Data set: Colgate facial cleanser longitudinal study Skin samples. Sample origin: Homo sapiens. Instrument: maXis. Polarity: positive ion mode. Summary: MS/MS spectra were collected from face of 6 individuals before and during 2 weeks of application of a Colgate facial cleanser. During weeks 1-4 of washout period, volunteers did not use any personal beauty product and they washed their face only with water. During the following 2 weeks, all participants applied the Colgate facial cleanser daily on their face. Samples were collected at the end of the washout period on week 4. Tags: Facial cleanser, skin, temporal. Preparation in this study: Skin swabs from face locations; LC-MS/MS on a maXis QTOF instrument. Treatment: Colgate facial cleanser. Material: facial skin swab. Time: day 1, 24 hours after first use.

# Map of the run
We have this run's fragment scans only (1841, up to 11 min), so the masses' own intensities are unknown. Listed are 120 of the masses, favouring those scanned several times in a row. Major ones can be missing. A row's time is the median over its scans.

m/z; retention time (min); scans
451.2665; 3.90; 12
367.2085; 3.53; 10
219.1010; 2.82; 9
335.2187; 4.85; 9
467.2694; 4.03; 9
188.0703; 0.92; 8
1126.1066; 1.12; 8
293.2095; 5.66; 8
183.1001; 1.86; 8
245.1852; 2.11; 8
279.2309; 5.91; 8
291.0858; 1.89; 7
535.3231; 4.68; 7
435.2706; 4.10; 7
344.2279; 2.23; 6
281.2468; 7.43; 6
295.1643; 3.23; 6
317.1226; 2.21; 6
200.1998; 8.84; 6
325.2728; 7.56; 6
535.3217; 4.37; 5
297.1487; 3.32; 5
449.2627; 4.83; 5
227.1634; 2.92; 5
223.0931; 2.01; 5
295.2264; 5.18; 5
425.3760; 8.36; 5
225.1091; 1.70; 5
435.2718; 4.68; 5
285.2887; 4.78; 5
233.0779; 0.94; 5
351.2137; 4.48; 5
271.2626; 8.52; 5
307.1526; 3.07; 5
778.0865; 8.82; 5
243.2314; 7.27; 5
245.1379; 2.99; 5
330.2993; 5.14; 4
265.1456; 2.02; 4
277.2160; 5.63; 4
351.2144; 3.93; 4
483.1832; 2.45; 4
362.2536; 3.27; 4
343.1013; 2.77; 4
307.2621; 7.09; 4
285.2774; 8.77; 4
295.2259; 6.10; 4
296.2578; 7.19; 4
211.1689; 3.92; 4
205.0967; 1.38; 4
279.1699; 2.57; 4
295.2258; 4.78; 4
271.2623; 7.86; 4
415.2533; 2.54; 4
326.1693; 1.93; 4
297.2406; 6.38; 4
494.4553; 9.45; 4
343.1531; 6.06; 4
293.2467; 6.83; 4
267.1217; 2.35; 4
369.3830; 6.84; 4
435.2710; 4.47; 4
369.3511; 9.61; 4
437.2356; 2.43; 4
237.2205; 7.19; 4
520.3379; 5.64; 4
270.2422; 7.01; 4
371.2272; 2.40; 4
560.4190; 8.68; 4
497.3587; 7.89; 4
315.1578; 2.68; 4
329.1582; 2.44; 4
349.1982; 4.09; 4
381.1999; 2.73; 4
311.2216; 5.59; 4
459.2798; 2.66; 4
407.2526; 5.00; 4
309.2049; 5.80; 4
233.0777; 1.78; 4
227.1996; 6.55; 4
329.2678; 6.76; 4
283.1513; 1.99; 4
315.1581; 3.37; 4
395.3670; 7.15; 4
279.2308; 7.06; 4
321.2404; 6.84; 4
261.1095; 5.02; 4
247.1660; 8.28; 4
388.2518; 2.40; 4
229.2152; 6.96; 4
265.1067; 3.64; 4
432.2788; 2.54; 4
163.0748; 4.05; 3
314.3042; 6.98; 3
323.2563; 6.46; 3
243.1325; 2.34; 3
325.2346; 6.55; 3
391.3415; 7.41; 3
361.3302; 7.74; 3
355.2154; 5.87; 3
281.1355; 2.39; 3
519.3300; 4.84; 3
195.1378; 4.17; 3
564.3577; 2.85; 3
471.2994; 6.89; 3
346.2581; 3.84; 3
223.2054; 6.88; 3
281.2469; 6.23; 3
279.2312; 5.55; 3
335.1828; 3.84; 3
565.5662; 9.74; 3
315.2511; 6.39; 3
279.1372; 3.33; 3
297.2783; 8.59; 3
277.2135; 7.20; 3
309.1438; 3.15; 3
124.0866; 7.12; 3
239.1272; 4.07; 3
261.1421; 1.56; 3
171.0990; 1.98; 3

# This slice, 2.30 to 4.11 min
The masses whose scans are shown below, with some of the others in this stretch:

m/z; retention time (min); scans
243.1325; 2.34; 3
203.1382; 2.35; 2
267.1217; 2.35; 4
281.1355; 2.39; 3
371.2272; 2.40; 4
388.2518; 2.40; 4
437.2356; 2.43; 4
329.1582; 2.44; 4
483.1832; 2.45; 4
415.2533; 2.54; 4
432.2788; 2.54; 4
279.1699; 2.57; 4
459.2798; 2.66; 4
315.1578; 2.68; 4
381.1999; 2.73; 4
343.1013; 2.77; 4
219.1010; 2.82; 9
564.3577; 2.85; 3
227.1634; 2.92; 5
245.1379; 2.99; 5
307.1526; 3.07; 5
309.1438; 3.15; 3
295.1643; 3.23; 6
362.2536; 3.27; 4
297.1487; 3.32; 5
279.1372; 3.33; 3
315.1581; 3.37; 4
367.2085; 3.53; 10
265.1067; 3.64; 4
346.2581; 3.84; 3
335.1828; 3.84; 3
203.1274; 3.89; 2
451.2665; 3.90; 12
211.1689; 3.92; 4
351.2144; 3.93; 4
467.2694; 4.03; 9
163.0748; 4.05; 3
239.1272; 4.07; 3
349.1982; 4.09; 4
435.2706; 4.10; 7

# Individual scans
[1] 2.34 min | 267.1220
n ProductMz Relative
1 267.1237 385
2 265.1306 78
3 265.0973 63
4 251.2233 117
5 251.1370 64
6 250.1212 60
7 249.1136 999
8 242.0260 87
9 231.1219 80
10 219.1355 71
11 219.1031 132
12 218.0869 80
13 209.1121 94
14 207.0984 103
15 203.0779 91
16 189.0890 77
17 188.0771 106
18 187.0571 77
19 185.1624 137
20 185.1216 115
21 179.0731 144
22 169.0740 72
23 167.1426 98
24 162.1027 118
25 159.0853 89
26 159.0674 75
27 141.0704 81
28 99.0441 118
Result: C14H19O5+; most likely C14H18O5 as [M+H]+. No structure assigned.

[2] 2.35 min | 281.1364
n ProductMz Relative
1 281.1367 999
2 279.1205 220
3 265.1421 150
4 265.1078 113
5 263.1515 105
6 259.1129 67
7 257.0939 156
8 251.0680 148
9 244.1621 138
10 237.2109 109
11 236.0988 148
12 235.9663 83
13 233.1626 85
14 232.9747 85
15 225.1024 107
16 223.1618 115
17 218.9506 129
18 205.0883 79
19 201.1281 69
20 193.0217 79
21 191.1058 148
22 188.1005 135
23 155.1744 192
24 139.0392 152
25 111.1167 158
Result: Best ion formula, uncertain: C15H21O5+. This scan alone may not settle the call.

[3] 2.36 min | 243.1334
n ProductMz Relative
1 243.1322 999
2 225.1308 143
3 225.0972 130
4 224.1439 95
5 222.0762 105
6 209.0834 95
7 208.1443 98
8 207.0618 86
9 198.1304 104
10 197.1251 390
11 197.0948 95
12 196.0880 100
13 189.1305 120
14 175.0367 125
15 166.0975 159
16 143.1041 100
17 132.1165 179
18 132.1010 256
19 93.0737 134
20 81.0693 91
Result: Composition C11H19N2O4+; not identified further. This scan alone may not settle the call.

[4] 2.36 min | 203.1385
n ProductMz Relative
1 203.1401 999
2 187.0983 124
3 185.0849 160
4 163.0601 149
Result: Best ion formula, uncertain: C9H19N2O3+.

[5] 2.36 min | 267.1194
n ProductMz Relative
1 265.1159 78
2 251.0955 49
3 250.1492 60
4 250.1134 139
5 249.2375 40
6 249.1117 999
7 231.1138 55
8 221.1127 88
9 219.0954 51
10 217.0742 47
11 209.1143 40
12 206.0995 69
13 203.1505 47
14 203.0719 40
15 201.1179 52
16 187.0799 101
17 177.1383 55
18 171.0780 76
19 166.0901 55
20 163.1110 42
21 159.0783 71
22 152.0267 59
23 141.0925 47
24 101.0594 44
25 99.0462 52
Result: Best ion formula, uncertain: C12H20NaO5+. This scan alone may not settle the call.

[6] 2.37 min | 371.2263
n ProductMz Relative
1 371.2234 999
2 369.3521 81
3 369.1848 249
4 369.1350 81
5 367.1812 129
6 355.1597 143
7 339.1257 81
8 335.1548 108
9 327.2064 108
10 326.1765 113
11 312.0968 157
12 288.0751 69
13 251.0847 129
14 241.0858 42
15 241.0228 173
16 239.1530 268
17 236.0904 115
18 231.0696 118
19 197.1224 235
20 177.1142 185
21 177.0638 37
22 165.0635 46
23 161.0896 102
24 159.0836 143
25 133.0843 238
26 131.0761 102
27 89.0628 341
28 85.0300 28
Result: Best ion formula, uncertain: C16H35O9+. Some main peaks are unassigned, so the spectrum may be mixed.

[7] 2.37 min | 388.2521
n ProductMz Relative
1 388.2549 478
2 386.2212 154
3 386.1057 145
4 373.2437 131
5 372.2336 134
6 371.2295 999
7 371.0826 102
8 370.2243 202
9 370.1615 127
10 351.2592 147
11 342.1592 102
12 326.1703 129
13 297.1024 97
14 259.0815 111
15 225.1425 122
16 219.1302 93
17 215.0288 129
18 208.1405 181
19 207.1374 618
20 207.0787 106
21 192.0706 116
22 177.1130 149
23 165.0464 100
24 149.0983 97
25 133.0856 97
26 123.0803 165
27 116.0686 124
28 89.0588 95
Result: Composition C16H38NO9+; not identified further. This scan alone may not settle the call.

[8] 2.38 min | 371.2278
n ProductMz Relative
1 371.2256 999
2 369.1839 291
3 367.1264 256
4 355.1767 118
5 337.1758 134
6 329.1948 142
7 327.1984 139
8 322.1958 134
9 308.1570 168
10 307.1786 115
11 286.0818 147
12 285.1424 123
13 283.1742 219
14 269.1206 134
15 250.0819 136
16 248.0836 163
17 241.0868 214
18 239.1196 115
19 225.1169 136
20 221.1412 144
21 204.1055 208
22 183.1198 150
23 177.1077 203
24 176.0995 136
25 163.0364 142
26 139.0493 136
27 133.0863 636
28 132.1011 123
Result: Peaks explained: 327.1984 C14H31O8+, 283.1742 C12H27O7+, 133.0863 C6H13O3+. Best ion formula, uncertain: C16H35O9+. Some main peaks are unassigned, so the spectrum may be mixed.

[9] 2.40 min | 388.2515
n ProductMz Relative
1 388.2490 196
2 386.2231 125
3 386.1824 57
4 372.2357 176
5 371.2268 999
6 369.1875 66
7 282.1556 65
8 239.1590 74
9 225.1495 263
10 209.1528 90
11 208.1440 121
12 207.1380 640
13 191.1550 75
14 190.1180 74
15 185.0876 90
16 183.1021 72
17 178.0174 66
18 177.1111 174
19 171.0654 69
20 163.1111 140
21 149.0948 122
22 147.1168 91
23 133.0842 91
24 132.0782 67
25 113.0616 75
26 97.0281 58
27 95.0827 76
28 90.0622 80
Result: Neutral losses: NH3 to 371.2268. [M+NH4]+ of C16H34O9, probably Octaethylene glycol, OCCOCCOCCOCCOCCOCCOCCOCCO. Class: Organooxygen compounds. This scan alone may not settle the call.
Ranked candidates for C16H34O9 [M+NH4]+: Octaethylene glycol, OCCOCCOCCOCCOCCOCCOCCOCCO, p=81%; other, p=19%

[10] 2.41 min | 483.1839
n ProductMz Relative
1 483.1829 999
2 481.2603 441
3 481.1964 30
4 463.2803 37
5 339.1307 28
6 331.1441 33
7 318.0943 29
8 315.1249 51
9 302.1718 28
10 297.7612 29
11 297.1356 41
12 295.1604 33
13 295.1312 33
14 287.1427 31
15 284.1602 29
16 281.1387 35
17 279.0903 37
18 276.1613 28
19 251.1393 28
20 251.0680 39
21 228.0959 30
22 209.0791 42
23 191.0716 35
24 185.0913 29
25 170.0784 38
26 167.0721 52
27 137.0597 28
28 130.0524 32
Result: Best ion formula, uncertain: C21H32NaO11+. This ion alone may not settle the call.

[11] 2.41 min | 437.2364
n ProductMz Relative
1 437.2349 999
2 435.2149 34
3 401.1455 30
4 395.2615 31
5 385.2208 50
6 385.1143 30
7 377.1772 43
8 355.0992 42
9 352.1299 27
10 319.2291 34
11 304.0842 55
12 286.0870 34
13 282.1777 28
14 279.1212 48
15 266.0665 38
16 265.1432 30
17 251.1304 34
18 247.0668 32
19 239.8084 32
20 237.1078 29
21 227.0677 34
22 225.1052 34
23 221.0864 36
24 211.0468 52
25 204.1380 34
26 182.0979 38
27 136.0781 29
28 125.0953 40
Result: Best ion formula, uncertain: C18H38NaO10+. This ion alone may not settle the call.

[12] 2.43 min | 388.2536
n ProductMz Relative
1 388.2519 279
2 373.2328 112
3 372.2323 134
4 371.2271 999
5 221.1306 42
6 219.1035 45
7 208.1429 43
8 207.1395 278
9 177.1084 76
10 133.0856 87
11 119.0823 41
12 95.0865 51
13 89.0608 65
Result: Neutral losses: NH3 to 371.2271. [M+NH4]+ of C16H34O9, probably Octaethylene glycol, OCCOCCOCCOCCOCCOCCOCCOCCO. This scan alone may not settle the call.
Ranked candidates for C16H34O9 [M+NH4]+: Octaethylene glycol, OCCOCCOCCOCCOCCOCCOCCOCCO, p=85%; other, p=15%

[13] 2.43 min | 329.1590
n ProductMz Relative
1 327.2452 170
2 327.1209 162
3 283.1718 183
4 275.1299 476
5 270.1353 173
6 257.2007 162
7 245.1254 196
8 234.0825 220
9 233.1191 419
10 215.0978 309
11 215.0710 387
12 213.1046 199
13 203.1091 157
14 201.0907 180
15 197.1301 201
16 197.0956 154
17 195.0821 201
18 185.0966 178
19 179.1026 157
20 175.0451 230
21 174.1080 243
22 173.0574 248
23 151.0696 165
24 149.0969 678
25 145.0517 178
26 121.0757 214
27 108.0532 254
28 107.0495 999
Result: Neutral losses: C6H12O6 to 149.0969. Composition C16H25O7+; not identified further. This scan alone may not settle the call. Some main peaks are unassigned, so the spectrum may be mixed.

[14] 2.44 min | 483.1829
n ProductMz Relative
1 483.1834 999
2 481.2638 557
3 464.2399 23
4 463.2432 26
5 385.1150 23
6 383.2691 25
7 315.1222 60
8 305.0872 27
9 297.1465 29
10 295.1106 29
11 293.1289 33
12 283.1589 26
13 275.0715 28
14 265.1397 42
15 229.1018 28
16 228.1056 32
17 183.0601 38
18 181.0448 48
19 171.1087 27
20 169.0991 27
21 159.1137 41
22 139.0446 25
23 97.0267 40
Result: Composition C21H32NaO11+; not identified further. This ion alone may not settle the call.

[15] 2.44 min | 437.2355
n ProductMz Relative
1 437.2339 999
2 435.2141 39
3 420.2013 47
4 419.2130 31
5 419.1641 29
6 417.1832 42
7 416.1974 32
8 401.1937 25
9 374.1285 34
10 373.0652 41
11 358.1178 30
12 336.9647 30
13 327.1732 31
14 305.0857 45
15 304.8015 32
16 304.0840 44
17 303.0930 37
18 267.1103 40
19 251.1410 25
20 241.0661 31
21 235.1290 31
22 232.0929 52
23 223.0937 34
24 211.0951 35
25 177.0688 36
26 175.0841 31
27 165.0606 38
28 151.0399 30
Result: Composition C18H38NaO10+; not identified further. This ion alone may not settle the call.

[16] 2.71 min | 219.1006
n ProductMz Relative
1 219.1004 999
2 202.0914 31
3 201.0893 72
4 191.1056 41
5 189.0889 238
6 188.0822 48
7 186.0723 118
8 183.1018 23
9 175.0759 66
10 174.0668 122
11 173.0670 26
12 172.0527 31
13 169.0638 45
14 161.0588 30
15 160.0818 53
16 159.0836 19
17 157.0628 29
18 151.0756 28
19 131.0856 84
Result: Composition C13H15O3+; not identified further.

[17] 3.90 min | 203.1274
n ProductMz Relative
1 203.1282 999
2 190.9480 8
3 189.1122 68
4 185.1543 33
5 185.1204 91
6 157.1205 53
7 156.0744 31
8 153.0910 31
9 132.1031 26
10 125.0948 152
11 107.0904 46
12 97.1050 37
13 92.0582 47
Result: Composition C10H19O4+; not identified further. This scan alone may not settle the call.

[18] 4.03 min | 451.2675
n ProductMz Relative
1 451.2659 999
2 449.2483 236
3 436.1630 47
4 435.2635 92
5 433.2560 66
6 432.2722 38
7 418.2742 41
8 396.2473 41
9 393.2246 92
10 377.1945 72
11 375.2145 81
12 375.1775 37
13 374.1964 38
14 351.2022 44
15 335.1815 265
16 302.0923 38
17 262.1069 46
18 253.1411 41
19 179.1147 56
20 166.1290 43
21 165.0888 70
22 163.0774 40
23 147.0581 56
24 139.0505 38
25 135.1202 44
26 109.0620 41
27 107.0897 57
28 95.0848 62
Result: Neutral losses: H2O to 433.2560. Low-mass fragments fit 95.0848 C7H11+. Formula: undetermined. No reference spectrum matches.

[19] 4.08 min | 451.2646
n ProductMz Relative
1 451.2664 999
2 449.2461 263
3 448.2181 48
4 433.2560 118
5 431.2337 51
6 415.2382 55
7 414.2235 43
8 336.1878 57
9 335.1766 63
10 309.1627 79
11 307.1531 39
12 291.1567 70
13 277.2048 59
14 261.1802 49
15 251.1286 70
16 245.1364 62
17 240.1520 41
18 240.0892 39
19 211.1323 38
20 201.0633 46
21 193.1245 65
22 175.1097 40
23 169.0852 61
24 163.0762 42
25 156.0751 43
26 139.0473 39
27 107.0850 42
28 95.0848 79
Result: Neutral losses: H2O to 433.2560. Low-mass fragments fit 107.0850 C8H11+. Formula: undetermined. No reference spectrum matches.

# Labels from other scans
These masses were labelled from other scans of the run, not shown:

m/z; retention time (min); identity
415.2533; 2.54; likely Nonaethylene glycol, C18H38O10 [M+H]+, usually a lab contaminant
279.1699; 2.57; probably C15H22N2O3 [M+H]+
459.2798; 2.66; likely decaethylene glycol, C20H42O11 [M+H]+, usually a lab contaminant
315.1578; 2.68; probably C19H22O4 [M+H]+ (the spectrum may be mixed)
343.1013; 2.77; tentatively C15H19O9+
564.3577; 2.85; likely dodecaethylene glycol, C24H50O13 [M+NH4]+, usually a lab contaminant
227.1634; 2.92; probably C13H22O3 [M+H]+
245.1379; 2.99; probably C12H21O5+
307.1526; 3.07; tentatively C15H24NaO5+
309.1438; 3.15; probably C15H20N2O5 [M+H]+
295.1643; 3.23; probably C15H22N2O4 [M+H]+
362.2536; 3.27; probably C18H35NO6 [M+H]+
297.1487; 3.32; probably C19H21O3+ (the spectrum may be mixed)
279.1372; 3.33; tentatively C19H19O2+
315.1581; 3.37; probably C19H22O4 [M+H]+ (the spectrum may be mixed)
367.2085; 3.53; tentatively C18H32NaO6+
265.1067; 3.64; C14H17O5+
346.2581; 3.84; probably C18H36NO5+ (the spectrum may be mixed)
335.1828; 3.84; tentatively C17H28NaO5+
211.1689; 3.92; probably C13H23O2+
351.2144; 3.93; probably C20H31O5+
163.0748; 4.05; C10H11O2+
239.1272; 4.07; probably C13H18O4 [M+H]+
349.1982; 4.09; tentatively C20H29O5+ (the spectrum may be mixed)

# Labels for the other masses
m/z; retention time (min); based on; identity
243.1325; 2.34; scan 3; probably C11H19N2O4+
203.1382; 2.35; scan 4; tentatively C9H19N2O3+
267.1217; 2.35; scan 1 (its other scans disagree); probably C14H18O5 [M+H]+
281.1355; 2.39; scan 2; tentatively C15H21O5+
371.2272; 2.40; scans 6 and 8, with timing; probably [M+H]+ of the molecule that gives 388.2518 (likely Octaethylene glycol), usually a lab contaminant
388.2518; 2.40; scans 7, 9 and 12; likely Octaethylene glycol, C16H34O9 [M+NH4]+, usually a lab contaminant
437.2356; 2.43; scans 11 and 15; tentatively C18H38NaO10+, in a PEG-type series, so probably a contaminant
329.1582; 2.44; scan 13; probably C16H25O7+ (the spectrum may be mixed)
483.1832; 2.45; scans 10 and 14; tentatively C21H32NaO11+
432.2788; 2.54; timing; probably [M+NH4]+ of the molecule that gives 415.2533 (likely Nonaethylene glycol), usually a lab contaminant
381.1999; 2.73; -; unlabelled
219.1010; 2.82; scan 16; C13H15O3+
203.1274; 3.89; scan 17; probably C10H19O4+
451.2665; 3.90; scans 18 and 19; unlabelled
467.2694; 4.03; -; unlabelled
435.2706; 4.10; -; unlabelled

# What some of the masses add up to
- At 2.40 min, 2 masses probably come from one molecule, likely Octaethylene glycol (C16H34O9), usually a lab contaminant: 388.2518 [M+NH4]+ and 371.2272 [M+H]+.
- At 2.54 min, 2 masses probably come from one molecule, likely Nonaethylene glycol (C18H38O10), usually a lab contaminant: 415.2533 [M+H]+ and 432.2788 [M+NH4]+.